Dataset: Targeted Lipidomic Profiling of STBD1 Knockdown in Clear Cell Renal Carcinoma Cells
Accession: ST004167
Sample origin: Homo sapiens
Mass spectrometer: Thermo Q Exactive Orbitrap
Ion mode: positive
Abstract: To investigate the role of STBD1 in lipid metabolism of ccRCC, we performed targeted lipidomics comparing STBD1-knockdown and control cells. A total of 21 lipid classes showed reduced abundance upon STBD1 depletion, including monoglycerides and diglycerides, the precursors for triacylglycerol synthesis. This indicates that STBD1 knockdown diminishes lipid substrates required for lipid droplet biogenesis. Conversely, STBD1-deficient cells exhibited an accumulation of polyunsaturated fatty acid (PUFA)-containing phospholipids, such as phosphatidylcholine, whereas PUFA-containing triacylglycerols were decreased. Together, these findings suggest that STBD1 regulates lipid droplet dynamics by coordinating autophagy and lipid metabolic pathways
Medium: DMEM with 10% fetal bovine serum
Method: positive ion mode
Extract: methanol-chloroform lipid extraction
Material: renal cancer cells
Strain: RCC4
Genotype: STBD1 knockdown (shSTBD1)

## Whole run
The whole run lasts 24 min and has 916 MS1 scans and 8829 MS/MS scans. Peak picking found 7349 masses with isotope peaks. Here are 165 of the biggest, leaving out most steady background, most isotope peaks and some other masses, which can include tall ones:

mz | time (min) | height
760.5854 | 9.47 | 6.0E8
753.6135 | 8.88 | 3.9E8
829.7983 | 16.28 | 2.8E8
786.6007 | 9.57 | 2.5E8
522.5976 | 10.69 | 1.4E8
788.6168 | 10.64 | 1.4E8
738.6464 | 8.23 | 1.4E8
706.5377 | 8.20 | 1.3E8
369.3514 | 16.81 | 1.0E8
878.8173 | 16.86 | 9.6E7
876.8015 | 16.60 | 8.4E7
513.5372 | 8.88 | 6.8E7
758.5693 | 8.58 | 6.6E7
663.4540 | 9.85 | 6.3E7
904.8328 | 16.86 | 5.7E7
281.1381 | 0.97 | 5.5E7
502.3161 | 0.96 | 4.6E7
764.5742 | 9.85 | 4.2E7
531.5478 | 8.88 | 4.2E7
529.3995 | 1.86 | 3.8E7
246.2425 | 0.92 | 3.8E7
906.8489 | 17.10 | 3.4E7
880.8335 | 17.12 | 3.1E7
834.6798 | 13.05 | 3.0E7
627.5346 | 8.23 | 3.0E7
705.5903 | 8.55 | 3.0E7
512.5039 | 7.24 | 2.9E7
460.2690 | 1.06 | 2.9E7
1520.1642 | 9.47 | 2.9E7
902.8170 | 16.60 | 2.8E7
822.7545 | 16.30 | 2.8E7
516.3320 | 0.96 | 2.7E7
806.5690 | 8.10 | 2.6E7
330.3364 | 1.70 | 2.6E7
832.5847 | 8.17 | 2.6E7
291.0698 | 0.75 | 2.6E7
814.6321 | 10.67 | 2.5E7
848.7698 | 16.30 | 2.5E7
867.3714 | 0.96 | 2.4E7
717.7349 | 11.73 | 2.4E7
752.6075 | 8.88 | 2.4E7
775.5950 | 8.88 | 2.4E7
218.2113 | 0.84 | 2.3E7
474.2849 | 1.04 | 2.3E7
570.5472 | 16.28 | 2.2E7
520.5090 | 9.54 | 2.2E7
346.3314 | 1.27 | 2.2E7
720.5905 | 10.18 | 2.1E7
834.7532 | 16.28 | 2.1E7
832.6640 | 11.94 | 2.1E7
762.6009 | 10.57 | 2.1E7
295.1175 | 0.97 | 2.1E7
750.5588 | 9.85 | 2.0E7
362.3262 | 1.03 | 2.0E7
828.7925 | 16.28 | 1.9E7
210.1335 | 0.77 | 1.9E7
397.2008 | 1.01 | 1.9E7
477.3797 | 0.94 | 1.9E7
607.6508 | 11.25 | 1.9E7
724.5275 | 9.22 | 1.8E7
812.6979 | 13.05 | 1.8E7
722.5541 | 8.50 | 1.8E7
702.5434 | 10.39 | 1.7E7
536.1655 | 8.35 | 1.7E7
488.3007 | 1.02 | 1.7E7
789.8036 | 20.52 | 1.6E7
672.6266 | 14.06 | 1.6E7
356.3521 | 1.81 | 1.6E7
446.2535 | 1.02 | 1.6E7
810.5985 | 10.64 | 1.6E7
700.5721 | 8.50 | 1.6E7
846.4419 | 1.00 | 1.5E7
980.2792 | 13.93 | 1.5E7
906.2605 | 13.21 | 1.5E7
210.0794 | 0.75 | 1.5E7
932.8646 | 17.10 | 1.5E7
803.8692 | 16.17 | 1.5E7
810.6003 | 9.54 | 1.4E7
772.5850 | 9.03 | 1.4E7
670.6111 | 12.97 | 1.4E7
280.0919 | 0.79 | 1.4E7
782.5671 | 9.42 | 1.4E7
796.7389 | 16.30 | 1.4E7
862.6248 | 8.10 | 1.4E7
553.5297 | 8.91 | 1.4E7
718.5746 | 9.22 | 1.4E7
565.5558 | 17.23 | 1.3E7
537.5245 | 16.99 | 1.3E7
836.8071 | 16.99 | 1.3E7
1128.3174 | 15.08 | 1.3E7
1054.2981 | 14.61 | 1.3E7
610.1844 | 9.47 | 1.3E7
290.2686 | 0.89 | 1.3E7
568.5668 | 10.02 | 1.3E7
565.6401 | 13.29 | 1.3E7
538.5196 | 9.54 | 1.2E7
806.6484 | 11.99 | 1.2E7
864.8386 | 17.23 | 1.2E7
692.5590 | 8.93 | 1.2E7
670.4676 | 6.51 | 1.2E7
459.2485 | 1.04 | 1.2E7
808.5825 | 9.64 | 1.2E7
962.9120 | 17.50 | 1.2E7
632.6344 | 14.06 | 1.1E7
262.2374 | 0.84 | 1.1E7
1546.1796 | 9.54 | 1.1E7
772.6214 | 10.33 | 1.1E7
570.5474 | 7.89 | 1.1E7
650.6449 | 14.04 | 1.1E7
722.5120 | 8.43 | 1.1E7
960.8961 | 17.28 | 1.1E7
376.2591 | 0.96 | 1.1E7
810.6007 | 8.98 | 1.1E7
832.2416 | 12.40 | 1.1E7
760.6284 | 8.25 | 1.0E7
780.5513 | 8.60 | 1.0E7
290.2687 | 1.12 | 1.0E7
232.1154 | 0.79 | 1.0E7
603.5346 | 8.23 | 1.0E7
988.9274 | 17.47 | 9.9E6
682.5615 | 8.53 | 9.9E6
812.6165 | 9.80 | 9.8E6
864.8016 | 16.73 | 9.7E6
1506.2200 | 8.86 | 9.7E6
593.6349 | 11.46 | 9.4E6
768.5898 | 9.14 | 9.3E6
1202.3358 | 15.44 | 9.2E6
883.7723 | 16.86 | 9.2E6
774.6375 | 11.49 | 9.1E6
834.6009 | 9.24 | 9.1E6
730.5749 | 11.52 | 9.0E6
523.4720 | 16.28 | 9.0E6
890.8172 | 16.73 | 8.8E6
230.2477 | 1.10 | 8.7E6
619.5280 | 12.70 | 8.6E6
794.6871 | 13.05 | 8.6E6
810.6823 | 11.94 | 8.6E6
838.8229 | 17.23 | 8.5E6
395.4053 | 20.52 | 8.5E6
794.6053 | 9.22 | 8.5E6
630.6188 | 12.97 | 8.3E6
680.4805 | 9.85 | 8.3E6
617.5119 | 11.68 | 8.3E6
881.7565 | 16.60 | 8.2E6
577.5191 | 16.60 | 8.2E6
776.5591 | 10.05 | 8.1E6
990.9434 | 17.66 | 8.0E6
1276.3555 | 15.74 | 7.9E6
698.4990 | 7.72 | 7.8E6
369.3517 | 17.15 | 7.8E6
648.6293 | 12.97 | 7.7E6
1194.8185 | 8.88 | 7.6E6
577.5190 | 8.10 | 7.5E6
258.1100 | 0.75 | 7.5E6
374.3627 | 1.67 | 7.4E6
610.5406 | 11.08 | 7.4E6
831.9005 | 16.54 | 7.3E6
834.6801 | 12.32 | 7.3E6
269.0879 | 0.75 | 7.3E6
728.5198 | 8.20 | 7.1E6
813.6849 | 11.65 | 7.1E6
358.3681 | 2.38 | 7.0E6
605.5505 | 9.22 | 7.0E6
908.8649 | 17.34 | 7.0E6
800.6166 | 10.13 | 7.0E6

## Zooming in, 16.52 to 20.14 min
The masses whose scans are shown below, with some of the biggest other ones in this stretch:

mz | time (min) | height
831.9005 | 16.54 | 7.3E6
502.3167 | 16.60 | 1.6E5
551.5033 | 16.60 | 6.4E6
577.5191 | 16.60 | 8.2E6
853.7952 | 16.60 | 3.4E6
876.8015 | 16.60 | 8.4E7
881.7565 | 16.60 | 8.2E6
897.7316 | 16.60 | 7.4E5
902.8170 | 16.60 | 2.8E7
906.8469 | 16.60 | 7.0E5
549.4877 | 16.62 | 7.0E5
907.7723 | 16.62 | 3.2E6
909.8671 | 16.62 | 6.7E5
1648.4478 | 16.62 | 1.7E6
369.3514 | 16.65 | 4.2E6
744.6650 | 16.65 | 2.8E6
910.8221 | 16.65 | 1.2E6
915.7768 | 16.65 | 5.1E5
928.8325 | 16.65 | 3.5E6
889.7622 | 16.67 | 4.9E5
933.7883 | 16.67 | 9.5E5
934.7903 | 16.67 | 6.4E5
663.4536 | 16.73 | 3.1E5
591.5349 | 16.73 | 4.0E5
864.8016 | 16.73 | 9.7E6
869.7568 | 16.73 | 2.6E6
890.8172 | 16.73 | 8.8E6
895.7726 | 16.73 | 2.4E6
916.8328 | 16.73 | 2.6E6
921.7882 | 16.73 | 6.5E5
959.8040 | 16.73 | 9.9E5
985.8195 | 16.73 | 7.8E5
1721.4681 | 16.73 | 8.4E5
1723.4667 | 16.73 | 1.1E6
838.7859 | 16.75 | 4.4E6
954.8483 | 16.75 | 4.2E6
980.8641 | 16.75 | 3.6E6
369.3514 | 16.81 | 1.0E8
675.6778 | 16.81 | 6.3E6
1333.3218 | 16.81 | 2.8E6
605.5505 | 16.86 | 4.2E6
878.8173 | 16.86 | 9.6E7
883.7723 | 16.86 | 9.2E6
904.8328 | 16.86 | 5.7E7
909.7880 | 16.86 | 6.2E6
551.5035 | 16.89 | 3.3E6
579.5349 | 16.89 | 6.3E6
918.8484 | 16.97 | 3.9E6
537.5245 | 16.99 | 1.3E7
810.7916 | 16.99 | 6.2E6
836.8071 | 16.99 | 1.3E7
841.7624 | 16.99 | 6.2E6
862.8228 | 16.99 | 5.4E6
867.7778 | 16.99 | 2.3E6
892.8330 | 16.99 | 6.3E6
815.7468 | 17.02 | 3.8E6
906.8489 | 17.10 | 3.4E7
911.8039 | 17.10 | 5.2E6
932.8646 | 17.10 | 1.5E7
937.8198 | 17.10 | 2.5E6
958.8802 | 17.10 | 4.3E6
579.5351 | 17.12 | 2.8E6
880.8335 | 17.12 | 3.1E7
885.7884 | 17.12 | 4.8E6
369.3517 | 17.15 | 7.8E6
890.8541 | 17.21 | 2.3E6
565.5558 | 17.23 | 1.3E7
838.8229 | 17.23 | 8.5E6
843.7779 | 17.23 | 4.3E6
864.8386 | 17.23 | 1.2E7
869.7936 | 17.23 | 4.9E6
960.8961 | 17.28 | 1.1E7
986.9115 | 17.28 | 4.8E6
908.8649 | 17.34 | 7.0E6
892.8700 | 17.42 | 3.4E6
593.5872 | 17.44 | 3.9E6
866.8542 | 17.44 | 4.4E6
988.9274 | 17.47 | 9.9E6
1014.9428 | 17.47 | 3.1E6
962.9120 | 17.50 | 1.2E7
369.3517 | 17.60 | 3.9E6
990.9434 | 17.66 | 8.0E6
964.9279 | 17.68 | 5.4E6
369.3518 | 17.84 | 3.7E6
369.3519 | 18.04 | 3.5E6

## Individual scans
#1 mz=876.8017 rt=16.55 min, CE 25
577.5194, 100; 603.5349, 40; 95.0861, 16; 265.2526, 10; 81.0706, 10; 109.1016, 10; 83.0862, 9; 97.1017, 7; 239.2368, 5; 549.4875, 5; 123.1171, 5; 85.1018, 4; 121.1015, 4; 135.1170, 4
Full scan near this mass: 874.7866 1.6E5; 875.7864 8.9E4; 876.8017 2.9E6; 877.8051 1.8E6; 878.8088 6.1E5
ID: Lipid: TG 52:2 (C55H102O6, [M+NH4]+). Sum composition; the individual chains are not resolved.
Peaks: 81.0706: C6H9+; 83.0862: C6H11+; 85.1018: C6H13+; 95.0861: C7H11+; 97.1017: C7H13+; 109.1016: C8H13+; 121.1015: C9H13+; 123.1171: C9H15+; 135.1170: C10H15+

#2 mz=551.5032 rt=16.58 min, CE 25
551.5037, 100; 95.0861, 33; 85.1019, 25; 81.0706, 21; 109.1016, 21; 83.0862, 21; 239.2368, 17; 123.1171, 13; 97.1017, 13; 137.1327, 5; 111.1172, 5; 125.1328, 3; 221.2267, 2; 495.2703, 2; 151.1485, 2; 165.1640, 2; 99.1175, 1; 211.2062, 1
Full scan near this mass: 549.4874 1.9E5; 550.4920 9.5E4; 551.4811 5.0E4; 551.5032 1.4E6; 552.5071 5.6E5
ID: Tentative composition C35H67O4+. (p = 0.70). Class: Glycerolipids.
Peaks: 81.0706: C6H9+; 83.0862: C6H11+; 85.1019: C6H13+; 95.0861: C7H11+; 97.1017: C7H13+; 99.1175: C7H15+; 109.1016: C8H13+; 111.1172: C8H15+; 123.1171: C9H15+; 125.1328: C9H17+; 137.1327: C10H17+; 151.1485: C11H19+; 165.1640: C12H21+; 211.2062: C14H27O+; 221.2267: C16H29+; 551.5037: C35H67O4+ (precursor)

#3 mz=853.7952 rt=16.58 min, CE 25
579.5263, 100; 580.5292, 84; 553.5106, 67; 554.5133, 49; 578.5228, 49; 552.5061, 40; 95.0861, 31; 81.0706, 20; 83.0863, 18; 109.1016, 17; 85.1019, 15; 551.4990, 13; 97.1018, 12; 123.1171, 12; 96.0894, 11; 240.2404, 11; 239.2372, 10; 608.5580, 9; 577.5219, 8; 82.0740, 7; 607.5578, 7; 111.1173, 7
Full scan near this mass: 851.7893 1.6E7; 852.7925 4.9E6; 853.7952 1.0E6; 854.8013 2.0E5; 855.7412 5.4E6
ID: The ion is C52H105N2O6+. Another ion of the same compound would help confirm this. (p = 0.95).
Peaks: 81.0706: C6H9+; 83.0863: C6H11+; 85.1019: C6H13+; 95.0861: C7H11+; 97.1018: C7H13+; 109.1016: C8H13+; 111.1173: C8H15+; 123.1171: C9H15+; 239.2372: C16H31O+

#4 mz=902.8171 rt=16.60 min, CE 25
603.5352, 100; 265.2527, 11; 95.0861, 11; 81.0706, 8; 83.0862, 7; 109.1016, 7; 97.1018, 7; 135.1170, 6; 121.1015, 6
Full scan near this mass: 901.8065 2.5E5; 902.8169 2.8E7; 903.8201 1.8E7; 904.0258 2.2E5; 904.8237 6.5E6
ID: Lipid: TG 54:3 (C57H104O6, [M+NH4]+).
Peaks: 81.0706: C6H9+; 83.0862: C6H11+; 95.0861: C7H11+; 97.1018: C7H13+; 109.1016: C8H13+; 121.1015: C9H13+; 135.1170: C10H15+

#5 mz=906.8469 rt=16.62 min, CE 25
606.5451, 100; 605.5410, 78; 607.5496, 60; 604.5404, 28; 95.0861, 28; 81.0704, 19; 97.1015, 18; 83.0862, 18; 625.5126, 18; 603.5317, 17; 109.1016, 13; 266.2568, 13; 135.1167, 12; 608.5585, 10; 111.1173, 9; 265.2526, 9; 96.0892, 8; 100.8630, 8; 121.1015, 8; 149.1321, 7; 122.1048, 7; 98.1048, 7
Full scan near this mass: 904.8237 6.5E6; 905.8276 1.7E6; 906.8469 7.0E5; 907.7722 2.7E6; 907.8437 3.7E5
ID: Tentative composition C57H112NO6+.

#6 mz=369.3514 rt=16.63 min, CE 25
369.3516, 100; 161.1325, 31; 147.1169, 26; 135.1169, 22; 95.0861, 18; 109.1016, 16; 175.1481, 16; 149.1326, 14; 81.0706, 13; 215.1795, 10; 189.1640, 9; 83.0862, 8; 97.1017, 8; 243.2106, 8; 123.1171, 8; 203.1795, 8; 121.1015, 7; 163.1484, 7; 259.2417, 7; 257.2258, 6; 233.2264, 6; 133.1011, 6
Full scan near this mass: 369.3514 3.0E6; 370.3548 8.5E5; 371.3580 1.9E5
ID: Tentatively 5-beta-cholestan-3-beta,6-beta-diol, CC(C)CCCC(C)C1CCC2C3CC(O)C4CC(O)CCC4(C)C3CCC12C or a related isomer (C27H48O2, [M+H-2H2O]+). (p = 0.68). Class: Steroids and steroid derivatives.
Peaks: 81.0706: C6H9+; 83.0862: C6H11+; 95.0861: C7H11+; 97.1017: C7H13+; 109.1016: C8H13+; 121.1015: C9H13+; 123.1171: C9H15+; 133.1011: C10H13+; 135.1169: C10H15+; 147.1169: C11H15+; 149.1326: C11H17+; 161.1325: C12H17+; 163.1484: C12H19+; 175.1481: C13H19+ loss of C14H26; 189.1640: C14H21+ loss of C13H24; 203.1795: C15H23+ loss of C12H22; 215.1795: C16H23+ loss of C11H22; 369.3516: C27H45+ (precursor)

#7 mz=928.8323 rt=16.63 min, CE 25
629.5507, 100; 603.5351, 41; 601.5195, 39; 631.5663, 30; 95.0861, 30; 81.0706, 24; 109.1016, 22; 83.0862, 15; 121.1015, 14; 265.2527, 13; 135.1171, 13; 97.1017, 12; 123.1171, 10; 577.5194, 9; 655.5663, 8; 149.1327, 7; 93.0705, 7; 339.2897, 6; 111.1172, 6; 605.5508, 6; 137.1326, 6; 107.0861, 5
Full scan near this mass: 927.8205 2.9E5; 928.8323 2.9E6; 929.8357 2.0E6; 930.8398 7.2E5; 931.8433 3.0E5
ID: Lipid: TG 56:4 (C59H106O6, [M+NH4]+).
Peaks: 81.0706: C6H9+; 83.0862: C6H11+; 93.0705: C7H9+; 95.0861: C7H11+; 97.1017: C7H13+; 107.0861: C8H11+; 109.1016: C8H13+; 111.1172: C8H15+; 121.1015: C9H13+; 123.1171: C9H15+; 135.1171: C10H15+; 137.1326: C10H17+; 149.1327: C11H17+

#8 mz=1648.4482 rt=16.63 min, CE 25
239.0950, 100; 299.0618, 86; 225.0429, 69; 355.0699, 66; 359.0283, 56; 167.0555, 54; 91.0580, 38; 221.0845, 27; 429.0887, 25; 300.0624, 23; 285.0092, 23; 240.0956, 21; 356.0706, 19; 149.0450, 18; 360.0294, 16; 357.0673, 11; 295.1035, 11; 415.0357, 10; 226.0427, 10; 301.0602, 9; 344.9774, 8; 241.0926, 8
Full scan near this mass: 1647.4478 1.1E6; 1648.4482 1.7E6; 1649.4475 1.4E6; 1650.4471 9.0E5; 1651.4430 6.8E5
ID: Likely siloxane background ion. (p = 0.95)

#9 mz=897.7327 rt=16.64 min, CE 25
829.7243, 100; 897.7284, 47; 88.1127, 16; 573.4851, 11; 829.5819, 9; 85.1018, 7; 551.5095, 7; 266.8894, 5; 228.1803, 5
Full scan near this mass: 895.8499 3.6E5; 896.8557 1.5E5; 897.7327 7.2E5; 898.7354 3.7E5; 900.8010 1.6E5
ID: Elutes with scan 1, and the two masses fit one molecule, C55H102O6, as [M+NH4]+ there and [M+K]+ here. So this ion is probably C55H102KO6+.

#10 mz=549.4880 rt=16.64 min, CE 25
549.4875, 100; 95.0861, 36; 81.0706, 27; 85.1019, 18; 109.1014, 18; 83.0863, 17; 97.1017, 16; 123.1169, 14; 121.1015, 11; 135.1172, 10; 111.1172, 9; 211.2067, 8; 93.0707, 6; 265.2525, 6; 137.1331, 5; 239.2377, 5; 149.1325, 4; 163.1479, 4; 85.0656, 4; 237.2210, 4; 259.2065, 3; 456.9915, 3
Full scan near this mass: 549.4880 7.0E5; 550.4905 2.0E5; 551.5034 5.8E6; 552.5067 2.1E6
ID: The ion is C35H65O4+. (p = 1.00). Class: Glycerolipids.
Peaks: 81.0706: C6H9+; 83.0863: C6H11+; 85.0656: C5H9O+; 85.1019: C6H13+; 93.0707: C7H9+; 95.0861: C7H11+; 97.1017: C7H13+; 109.1014: C8H13+; 111.1172: C8H15+; 121.1015: C9H13+; 123.1169: C9H15+; 135.1172: C10H15+; 137.1331: C10H17+; 149.1325: C11H17+; 211.2067: C14H27O+; 239.2377: C16H31O+; 259.2065: C18H27O+; 549.4875: C35H65O4+ (precursor)

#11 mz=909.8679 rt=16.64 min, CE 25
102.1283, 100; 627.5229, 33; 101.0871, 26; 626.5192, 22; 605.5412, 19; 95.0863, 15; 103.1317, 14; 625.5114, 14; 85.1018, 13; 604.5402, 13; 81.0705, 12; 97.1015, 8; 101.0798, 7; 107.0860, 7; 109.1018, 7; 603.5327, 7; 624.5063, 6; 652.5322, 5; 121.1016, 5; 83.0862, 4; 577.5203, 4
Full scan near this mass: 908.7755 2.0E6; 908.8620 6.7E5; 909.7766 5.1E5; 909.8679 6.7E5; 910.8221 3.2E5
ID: Tentative composition C57H114NO6+. What was isolated is the M+1 isotope of that ion.

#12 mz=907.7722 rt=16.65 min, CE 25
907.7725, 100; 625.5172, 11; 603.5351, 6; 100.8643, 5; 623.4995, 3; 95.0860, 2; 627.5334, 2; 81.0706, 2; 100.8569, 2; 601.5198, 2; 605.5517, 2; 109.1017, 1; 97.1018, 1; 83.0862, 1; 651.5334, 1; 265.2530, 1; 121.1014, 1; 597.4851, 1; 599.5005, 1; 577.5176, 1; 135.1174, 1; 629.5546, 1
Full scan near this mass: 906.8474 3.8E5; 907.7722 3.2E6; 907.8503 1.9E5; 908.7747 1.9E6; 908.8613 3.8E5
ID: Appears at about the same time as scan 4, and together they fit one molecule, C57H104O6, as [M+NH4]+ there and [M+Na]+ here. So this ion is probably C57H104NaO6+.

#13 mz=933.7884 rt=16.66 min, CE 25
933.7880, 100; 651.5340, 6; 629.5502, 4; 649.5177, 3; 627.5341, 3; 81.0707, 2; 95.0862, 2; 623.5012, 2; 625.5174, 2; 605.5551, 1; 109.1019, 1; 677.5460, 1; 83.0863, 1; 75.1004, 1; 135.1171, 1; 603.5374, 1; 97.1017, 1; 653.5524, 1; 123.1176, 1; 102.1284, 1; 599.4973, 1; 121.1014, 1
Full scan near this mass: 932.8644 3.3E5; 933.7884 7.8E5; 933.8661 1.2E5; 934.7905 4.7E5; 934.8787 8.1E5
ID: Comes out with scan 7, and together they fit one molecule, C59H106O6, as [M+NH4]+ there and [M+Na]+ here. The ion is then C59H106NaO6+.
Peaks: 81.0707: C6H9+; 83.0863: C6H11+; 95.0862: C7H11+; 97.1017: C7H13+; 109.1019: C8H13+; 121.1014: C9H13+; 123.1176: C9H15+; 135.1171: C10H15+; 603.5374: C39H71O4+; 605.5551: C39H73O4+; 627.5341: C39H72NaO4+; 629.5502: C39H74NaO4+; 651.5340: C41H72NaO4+; 933.7880: C59H106NaO6+ (precursor)

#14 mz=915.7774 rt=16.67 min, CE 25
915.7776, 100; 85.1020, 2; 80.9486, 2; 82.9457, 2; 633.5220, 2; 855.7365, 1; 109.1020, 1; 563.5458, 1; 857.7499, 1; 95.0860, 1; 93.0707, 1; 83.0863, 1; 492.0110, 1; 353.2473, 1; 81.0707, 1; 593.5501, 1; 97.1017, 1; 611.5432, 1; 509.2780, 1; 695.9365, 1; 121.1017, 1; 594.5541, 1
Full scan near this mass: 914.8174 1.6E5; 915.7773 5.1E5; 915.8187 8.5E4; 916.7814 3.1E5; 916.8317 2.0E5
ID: The ion is C59H104NaO5+. Another ion of the same compound would help confirm this.

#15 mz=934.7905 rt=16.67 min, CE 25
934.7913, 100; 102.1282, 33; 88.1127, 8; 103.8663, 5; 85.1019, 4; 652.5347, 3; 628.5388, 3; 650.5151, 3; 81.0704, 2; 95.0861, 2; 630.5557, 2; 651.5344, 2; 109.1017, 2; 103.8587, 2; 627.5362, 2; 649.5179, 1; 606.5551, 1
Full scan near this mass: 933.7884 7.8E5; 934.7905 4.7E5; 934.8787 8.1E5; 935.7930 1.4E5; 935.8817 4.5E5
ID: The ion is C59H106NaO6+. What was isolated is the M+1 isotope of that ion. The spectrum may be mixed.

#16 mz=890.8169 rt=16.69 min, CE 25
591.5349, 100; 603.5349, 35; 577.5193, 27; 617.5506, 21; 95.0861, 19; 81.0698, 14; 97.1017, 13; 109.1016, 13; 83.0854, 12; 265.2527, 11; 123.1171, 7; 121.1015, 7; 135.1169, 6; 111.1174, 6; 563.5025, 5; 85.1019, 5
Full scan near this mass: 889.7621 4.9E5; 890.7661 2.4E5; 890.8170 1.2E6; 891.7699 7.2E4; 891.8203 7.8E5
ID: Lipid: TG 53:2 (C56H104O6, [M+NH4]+). Only the total of carbons and double bonds is known.
Peaks: 81.0698: C6H9+; 83.0854: C6H11+; 85.1019: C6H13+; 95.0861: C7H11+; 97.1017: C7H13+; 109.1016: C8H13+; 111.1174: C8H15+; 121.1015: C9H13+; 123.1171: C9H15+; 135.1169: C10H15+

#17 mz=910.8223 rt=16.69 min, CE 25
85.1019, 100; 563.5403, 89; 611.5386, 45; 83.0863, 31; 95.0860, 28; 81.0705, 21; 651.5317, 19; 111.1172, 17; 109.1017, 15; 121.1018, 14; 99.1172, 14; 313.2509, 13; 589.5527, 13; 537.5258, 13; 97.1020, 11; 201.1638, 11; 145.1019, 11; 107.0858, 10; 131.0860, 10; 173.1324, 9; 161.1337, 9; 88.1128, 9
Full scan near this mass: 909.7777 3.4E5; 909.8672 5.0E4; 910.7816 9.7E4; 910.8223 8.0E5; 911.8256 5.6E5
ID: Likely formula C59H104O5 ([M+NH4]+, ion C59H108NO5+). (p = 0.97). Class: Glycerolipids.
Peaks: 81.0705: C6H9+; 83.0863: C6H11+; 85.1019: C6H13+; 95.0860: C7H11+; 97.1020: C7H13+; 99.1172: C7H15+; 107.0858: C8H11+; 109.1017: C8H13+; 111.1172: C8H15+; 121.1018: C9H13+; 131.0860: C10H11+; 145.1019: C11H13+; 161.1337: C12H17+; 173.1324: C13H17+; 201.1638: C15H21+; 537.5258: C35H69O3+

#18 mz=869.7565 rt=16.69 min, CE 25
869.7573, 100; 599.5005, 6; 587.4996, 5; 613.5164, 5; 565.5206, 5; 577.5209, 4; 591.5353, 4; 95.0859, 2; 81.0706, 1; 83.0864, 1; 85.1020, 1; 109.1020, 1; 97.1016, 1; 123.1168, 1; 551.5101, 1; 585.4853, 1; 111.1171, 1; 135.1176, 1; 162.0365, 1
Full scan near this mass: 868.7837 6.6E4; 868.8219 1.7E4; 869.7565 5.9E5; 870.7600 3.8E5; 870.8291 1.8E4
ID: The ion is C54H102NaO6+. (p = 0.93). Class: Glycerolipids.
Peaks: 81.0706: C6H9+; 83.0864: C6H11+; 85.1020: C6H13+; 95.0859: C7H11+; 97.1016: C7H13+; 109.1020: C8H13+; 111.1171: C8H15+; 123.1168: C9H15+; 135.1176: C10H15+; 591.5353: C36H72NaO4+; 869.7573: C54H102NaO6+ (precursor)

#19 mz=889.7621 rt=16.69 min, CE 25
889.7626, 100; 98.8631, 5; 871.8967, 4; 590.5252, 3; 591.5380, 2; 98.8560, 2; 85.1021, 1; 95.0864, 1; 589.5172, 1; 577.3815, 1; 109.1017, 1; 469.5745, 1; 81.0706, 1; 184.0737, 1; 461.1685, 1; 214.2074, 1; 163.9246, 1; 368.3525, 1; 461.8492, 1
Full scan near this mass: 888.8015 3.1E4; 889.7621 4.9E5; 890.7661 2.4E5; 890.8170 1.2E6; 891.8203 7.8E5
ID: The ion is C57H102NaO5+. Another ion of the same compound would help confirm this.

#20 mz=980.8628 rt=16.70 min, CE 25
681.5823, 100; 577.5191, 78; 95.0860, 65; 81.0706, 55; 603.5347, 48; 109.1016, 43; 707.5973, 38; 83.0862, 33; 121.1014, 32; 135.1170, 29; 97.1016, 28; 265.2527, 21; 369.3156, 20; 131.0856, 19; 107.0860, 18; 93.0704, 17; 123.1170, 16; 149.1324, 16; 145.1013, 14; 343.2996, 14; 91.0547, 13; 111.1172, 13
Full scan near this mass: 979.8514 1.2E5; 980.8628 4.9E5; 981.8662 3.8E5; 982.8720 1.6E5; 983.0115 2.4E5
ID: Level 3: TG 60:6 | C63H110O6 | [M+NH4]+. Only the total of carbons and double bonds is known.
Peaks: 81.0706: C6H9+; 83.0862: C6H11+; 91.0547: C7H7+; 93.0704: C7H9+; 95.0860: C7H11+; 97.1016: C7H13+; 107.0860: C8H11+; 109.1016: C8H13+; 111.1172: C8H15+; 121.1014: C9H13+; 123.1170: C9H15+; 131.0856: C10H11+; 135.1170: C10H15+; 145.1013: C11H13+; 149.1324: C11H17+

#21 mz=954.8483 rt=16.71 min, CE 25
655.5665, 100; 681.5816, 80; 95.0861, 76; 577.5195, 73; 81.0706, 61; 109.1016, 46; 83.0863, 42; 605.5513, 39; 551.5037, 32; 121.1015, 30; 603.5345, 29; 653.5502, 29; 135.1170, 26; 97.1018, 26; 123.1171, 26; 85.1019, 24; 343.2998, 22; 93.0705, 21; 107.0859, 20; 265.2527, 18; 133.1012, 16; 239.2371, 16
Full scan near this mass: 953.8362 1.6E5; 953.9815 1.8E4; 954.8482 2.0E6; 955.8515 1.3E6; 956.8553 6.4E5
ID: triacylglycerol; TG 58:5; C61H108O6; [M+NH4]+.
Peaks: 81.0706: C6H9+; 83.0863: C6H11+; 85.1019: C6H13+; 93.0705: C7H9+; 95.0861: C7H11+; 97.1018: C7H13+; 107.0859: C8H11+; 109.1016: C8H13+; 121.1015: C9H13+; 123.1171: C9H15+; 133.1012: C10H13+; 135.1170: C10H15+

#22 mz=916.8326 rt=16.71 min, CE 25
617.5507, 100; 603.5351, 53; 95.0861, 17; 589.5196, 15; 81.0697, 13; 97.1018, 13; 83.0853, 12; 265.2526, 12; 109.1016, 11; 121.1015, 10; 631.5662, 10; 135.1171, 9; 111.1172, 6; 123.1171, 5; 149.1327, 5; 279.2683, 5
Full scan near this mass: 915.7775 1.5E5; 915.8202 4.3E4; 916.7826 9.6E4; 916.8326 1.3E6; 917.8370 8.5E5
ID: Level 3: TG 55:3 | C58H106O6 | [M+NH4]+.
Peaks: 81.0697: C6H9+; 83.0853: C6H11+; 95.0861: C7H11+; 97.1018: C7H13+; 109.1016: C8H13+; 111.1172: C8H15+; 121.1015: C9H13+; 123.1171: C9H15+; 135.1171: C10H15+; 149.1327: C11H17+

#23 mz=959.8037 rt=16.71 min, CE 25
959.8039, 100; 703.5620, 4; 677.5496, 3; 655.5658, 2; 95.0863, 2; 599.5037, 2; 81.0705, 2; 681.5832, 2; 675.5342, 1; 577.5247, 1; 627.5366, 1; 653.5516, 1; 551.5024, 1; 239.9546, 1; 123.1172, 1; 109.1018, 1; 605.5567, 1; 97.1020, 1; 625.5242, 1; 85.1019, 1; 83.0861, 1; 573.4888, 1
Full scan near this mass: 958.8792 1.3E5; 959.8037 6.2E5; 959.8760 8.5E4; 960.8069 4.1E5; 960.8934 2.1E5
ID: Elutes with scan 21, and together they fit one molecule, C61H108O6, as [M+NH4]+ there and [M+Na]+ here. That would make the ion C61H108NaO6+.
Peaks: 81.0705: C6H9+; 83.0861: C6H11+; 85.1019: C6H13+; 95.0863: C7H11+; 97.1020: C7H13+; 109.1018: C8H13+; 123.1172: C9H15+; 551.5024: C33H68NaO4+; 599.5037: C37H68NaO4+; 655.5658: C41H76NaO4+; 675.5342: C43H72NaO4+; 677.5496: C43H74NaO4+; 959.8039: C61H108NaO6+ (precursor)

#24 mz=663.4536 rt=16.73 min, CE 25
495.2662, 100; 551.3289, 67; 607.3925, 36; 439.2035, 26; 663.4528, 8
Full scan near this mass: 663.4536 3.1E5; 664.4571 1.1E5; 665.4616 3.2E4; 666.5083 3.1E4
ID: Likely Tris(2,4-di-tert-butylphenyl)phosphate, CC(C)(C)c1ccc(OP(=O)(Oc2ccc(C(C)(C)C)cc2C(C)(C)C)Oc2ccc(C(C)(C)C)cc2C(C)(C)C)c(C(C)(C)C)c1 (C42H63O4P, [M+H]+).

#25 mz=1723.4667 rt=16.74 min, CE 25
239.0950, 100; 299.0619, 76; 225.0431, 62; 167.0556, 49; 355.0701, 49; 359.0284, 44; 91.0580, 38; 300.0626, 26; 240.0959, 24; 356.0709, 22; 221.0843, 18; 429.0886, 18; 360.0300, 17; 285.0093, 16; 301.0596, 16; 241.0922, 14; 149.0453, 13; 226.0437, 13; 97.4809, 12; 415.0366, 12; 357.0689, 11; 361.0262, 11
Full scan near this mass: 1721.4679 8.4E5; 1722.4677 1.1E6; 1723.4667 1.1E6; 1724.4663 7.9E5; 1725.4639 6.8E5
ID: Likely siloxane background ion. (p = 0.95)

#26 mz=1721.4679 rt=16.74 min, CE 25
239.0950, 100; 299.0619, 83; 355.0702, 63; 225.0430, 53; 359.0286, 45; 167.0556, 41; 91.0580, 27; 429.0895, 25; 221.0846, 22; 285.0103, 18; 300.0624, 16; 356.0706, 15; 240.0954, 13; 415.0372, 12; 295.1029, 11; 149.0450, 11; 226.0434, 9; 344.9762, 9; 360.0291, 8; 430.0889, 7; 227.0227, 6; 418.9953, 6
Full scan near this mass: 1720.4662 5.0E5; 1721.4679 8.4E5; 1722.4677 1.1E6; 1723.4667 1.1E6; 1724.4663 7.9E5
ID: Likely siloxane background ion. (p = 0.95)

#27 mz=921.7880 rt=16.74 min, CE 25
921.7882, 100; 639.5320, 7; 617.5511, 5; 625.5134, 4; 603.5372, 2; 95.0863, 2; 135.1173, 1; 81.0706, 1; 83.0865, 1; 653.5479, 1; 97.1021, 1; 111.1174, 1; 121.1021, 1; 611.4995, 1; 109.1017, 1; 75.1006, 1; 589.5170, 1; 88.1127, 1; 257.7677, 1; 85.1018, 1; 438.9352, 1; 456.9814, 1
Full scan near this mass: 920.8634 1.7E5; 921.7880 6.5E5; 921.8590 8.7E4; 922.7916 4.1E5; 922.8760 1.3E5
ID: Appears at about the same time as scan 22, and the two masses fit one molecule, C58H106O6, as [M+NH4]+ there and [M+Na]+ here. That would make the ion C58H106NaO6+.
Peaks: 81.0706: C6H9+; 83.0865: C6H11+; 85.1018: C6H13+; 95.0863: C7H11+; 97.1021: C7H13+; 109.1017: C8H13+; 111.1174: C8H15+; 121.1021: C9H13+; 135.1173: C10H15+; 603.5372: C39H71O4+; 617.5511: C38H74NaO4+; 921.7882: C58H106NaO6+ (precursor)

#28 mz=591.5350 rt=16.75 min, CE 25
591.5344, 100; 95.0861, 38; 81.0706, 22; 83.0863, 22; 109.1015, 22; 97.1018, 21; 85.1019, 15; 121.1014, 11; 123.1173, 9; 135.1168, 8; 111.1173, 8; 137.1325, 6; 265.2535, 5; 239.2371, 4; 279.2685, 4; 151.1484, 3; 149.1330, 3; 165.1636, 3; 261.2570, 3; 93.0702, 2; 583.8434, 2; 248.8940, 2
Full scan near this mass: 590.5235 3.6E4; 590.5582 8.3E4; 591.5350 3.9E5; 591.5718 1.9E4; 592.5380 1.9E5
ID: Elutes with scan 18, whose fragments include this mass, so it may be a piece broken off in the ion source. Going by this scan only: The ion is C38H71O4+. (p = 1.00). Class: Glycerolipids.
Peaks: 81.0706: C6H9+; 83.0863: C6H11+; 85.1019: C6H13+; 93.0702: C7H9+; 95.0861: C7H11+; 97.1018: C7H13+; 109.1015: C8H13+; 111.1173: C8H15+; 121.1014: C9H13+; 123.1173: C9H15+; 135.1168: C10H15+; 137.1325: C10H17+; 149.1330: C11H17+; 151.1484: C11H19+; 265.2535: C18H33O+; 591.5344: C38H71O4+ (precursor)

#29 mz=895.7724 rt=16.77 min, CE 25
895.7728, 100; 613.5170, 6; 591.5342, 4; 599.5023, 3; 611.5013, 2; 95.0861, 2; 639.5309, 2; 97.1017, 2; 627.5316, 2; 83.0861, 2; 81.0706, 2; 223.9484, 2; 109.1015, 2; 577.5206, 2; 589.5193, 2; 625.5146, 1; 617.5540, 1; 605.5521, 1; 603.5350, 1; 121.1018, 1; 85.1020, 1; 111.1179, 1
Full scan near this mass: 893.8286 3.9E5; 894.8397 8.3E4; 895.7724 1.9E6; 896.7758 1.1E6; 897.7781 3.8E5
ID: Elutes with scan 16, and together they fit one molecule, C56H104O6, as [M+NH4]+ there and [M+Na]+ here. So this ion is probably C56H104NaO6+.
Peaks: 81.0706: C6H9+; 83.0861: C6H11+; 85.1020: C6H13+; 95.0861: C7H11+; 97.1017: C7H13+; 109.1015: C8H13+; 111.1179: C8H15+; 121.1018: C9H13+; 589.5193: C36H70NaO4+; 591.5342: C36H72NaO4+; 599.5023: C37H68NaO4+; 603.5350: C37H72NaO4+; 617.5540: C40H73O4+; 895.7728: C56H104NaO6+ (precursor)

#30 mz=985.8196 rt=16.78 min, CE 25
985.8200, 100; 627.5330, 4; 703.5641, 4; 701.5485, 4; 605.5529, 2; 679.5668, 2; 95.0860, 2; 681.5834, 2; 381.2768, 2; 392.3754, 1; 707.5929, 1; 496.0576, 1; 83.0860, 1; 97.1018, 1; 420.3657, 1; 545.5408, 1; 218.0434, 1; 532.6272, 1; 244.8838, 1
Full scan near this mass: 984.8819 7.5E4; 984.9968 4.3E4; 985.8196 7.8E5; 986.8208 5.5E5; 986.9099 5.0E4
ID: Elutes with scan 20, and together they fit one molecule, C63H110O6, as [M+NH4]+ there and [M+Na]+ here. The ion is then C63H110NaO6+.

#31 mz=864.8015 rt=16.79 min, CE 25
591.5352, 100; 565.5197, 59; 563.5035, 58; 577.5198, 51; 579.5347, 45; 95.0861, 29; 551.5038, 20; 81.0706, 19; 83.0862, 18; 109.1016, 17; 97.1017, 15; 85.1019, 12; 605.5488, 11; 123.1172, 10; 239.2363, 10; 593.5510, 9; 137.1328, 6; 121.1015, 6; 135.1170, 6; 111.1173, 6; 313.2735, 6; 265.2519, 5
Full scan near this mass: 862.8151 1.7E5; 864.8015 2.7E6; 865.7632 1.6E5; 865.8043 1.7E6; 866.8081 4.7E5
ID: [M+NH4]+ of TG 51:1, C54H102O6 (rule-based lipid annotation).
Peaks: 81.0706: C6H9+; 83.0862: C6H11+; 85.1019: C6H13+; 95.0861: C7H11+; 97.1017: C7H13+; 109.1016: C8H13+; 111.1173: C8H15+; 121.1015: C9H13+; 123.1172: C9H15+; 135.1170: C10H15+; 137.1328: C10H17+

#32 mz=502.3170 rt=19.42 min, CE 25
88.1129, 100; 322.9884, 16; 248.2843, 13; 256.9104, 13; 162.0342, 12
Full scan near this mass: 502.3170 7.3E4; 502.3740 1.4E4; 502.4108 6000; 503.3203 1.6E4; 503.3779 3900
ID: By mass alone: 88.1129 C5H14N+. Ranked ion formulas (unconfirmed): C29H44NO6+, score 0.43.

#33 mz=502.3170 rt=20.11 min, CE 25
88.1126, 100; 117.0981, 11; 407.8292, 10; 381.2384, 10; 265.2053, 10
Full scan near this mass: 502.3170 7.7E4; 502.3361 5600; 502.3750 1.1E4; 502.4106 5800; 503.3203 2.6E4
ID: By mass alone: 88.1126 C5H14N+. Ranked ion formulas (unconfirmed): C29H44NO6+, score 0.32.

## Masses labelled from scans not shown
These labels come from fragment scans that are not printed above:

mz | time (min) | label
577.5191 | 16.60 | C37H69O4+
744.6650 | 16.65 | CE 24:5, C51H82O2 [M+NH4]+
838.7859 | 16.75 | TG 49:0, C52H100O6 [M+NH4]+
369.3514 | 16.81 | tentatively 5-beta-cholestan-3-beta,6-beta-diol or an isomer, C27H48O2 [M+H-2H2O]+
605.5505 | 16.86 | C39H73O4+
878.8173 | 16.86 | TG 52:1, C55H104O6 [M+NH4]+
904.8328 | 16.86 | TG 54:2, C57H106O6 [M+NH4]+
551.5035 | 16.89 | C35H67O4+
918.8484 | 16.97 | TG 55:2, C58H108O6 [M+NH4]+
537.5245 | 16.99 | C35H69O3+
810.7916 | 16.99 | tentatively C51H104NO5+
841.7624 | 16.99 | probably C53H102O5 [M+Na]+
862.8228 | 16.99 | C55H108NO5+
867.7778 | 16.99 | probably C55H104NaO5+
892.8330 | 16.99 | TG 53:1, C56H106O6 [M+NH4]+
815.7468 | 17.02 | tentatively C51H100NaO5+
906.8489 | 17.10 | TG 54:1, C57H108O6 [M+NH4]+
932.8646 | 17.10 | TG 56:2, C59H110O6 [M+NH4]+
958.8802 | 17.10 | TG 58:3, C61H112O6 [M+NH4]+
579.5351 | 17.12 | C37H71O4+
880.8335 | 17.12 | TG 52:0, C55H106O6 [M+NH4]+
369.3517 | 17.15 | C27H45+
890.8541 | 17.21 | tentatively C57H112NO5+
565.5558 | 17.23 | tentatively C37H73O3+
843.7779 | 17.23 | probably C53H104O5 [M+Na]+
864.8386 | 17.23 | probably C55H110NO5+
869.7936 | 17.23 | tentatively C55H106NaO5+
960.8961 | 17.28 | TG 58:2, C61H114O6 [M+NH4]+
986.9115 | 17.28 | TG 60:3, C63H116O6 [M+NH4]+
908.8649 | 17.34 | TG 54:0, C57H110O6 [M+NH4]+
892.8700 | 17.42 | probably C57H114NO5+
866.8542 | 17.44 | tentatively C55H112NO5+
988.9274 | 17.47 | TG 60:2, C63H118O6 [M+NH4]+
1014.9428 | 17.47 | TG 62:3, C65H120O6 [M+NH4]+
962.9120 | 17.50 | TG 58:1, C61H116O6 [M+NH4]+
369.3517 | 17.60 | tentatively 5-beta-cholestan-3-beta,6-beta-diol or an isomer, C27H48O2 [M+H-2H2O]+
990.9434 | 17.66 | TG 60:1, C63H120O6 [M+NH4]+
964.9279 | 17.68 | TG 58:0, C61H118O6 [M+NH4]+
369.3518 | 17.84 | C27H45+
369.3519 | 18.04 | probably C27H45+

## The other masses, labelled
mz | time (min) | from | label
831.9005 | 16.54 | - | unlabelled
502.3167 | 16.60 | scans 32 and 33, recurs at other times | unlabelled (perhaps background, or a peak's tail)
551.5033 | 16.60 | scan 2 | tentatively C35H67O4+
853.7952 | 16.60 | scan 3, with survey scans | probably an isotope peak of 850.7858, and not the ion that its scan alone suggests
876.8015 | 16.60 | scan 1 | TG 52:2, C55H102O6 [M+NH4]+
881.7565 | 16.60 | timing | probably [M+Na]+ of the molecule that gives 876.8015 (TG 52:2)
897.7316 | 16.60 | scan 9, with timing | probably [M+K]+ of the molecule that gives 876.8015 (TG 52:2)
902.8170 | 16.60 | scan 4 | TG 54:3, C57H104O6 [M+NH4]+
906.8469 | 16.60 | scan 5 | tentatively C57H112NO6+
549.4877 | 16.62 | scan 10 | C35H65O4+
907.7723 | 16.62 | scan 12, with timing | probably [M+Na]+ of the molecule that gives 902.8170 (TG 54:3)
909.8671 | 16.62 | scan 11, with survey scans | probably an isotope peak of 908.8623
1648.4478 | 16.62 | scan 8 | probably a siloxane background ion
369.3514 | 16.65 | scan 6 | tentatively 5-beta-cholestan-3-beta,6-beta-diol or an isomer, C27H48O2 [M+H-2H2O]+
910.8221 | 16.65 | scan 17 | probably C59H104O5 [M+NH4]+
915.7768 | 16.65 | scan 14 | probably C59H104NaO5+
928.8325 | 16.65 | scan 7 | TG 56:4, C59H106O6 [M+NH4]+
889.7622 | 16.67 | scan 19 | probably C57H102NaO5+
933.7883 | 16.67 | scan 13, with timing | probably [M+Na]+ of the molecule that gives 928.8325 (TG 56:4)
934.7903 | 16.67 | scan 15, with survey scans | probably an isotope peak of 933.7883
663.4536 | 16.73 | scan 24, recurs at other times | likely Tris(2,4-di-tert-butylphenyl)phosphate, C42H63O4P [M+H]+, usually a lab contaminant (perhaps background, or a peak's tail)
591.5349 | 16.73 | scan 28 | C38H71O4+
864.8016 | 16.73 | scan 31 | TG 51:1, C54H102O6 [M+NH4]+
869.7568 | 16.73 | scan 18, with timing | probably [M+Na]+ of the molecule that gives 864.8016 (TG 51:1)
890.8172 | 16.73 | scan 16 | TG 53:2, C56H104O6 [M+NH4]+
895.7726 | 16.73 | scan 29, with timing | probably [M+Na]+ of the molecule that gives 890.8172 (TG 53:2)
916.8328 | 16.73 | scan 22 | TG 55:3, C58H106O6 [M+NH4]+
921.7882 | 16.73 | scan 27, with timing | probably [M+Na]+ of the molecule that gives 916.8328 (TG 55:3)
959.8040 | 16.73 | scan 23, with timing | probably [M+Na]+ of the molecule that gives 954.8483 (TG 58:5)
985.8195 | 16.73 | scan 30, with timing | probably [M+Na]+ of the molecule that gives 980.8641 (TG 60:6)
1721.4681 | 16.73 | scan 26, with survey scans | probably an isotope peak of 1720.4662
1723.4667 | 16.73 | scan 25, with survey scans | probably an isotope peak of 1722.4678
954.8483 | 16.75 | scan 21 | TG 58:5, C61H108O6 [M+NH4]+
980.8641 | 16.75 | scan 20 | TG 60:6, C63H110O6 [M+NH4]+
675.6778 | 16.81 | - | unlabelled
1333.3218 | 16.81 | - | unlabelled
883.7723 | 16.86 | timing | probably [M+Na]+ of the molecule that gives 878.8173 (TG 52:1)
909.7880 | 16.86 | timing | probably [M+Na]+ of the molecule that gives 904.8328 (TG 54:2)
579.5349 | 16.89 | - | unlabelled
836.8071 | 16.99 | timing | probably [M+NH4]+ of the molecule that gives 841.7624 (C53H102O5)
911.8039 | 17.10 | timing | probably [M+Na]+ of the molecule that gives 906.8489 (TG 54:1)
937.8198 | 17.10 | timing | probably [M+Na]+ of the molecule that gives 932.8646 (TG 56:2)
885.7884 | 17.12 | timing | probably [M+Na]+ of the molecule that gives 880.8335 (TG 52:0)
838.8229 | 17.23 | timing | probably [M+NH4]+ of the molecule that gives 843.7779 (C53H104O5)
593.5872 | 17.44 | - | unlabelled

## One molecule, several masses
- At 16.60 min, 3 masses probably come from one molecule, TG 52:2 (C55H102O6): 876.8015 [M+NH4]+, 881.7565 [M+Na]+ and 897.7316 [M+K]+.
- At 16.60 min, 2 masses probably come from one molecule, TG 54:3 (C57H104O6): 902.8170 [M+NH4]+ and 907.7723 [M+Na]+.
- At 16.65 min, 2 masses probably come from one molecule, TG 56:4 (C59H106O6): 928.8325 [M+NH4]+ and 933.7883 [M+Na]+.
- At 16.73 min, 2 masses probably come from one molecule, TG 51:1 (C54H102O6): 864.8016 [M+NH4]+ and 869.7568 [M+Na]+.
- At 16.73 min, 2 masses probably come from one molecule, TG 53:2 (C56H104O6): 890.8172 [M+NH4]+ and 895.7726 [M+Na]+.
- At 16.73 min, 2 masses probably come from one molecule, TG 55:3 (C58H106O6): 916.8328 [M+NH4]+ and 921.7882 [M+Na]+.
- At 16.75 min, 2 masses probably come from one molecule, TG 58:5 (C61H108O6): 954.8483 [M+NH4]+ and 959.8040 [M+Na]+.
- At 16.75 min, 2 masses probably come from one molecule, TG 60:6 (C63H110O6): 980.8641 [M+NH4]+ and 985.8195 [M+Na]+.
- At 16.86 min, 2 masses probably come from one molecule, TG 52:1 (C55H104O6): 878.8173 [M+NH4]+ and 883.7723 [M+Na]+.
- At 16.86 min, 2 masses probably come from one molecule, TG 54:2 (C57H106O6): 904.8328 [M+NH4]+ and 909.7880 [M+Na]+.
- At 16.99 min, 2 masses probably come from one molecule, C53H102O5: 841.7624 [M+Na]+ and 836.8071 [M+NH4]+.
- At 17.10 min, 2 masses probably come from one molecule, TG 54:1 (C57H108O6): 906.8489 [M+NH4]+ and 911.8039 [M+Na]+.
- At 17.10 min, 2 masses probably come from one molecule, TG 56:2 (C59H110O6): 932.8646 [M+NH4]+ and 937.8198 [M+Na]+.
- At 17.12 min, 2 masses probably come from one molecule, TG 52:0 (C55H106O6): 880.8335 [M+NH4]+ and 885.7884 [M+Na]+.
- At 17.23 min, 2 masses probably come from one molecule, C53H104O5: 843.7779 [M+Na]+ and 838.8229 [M+NH4]+.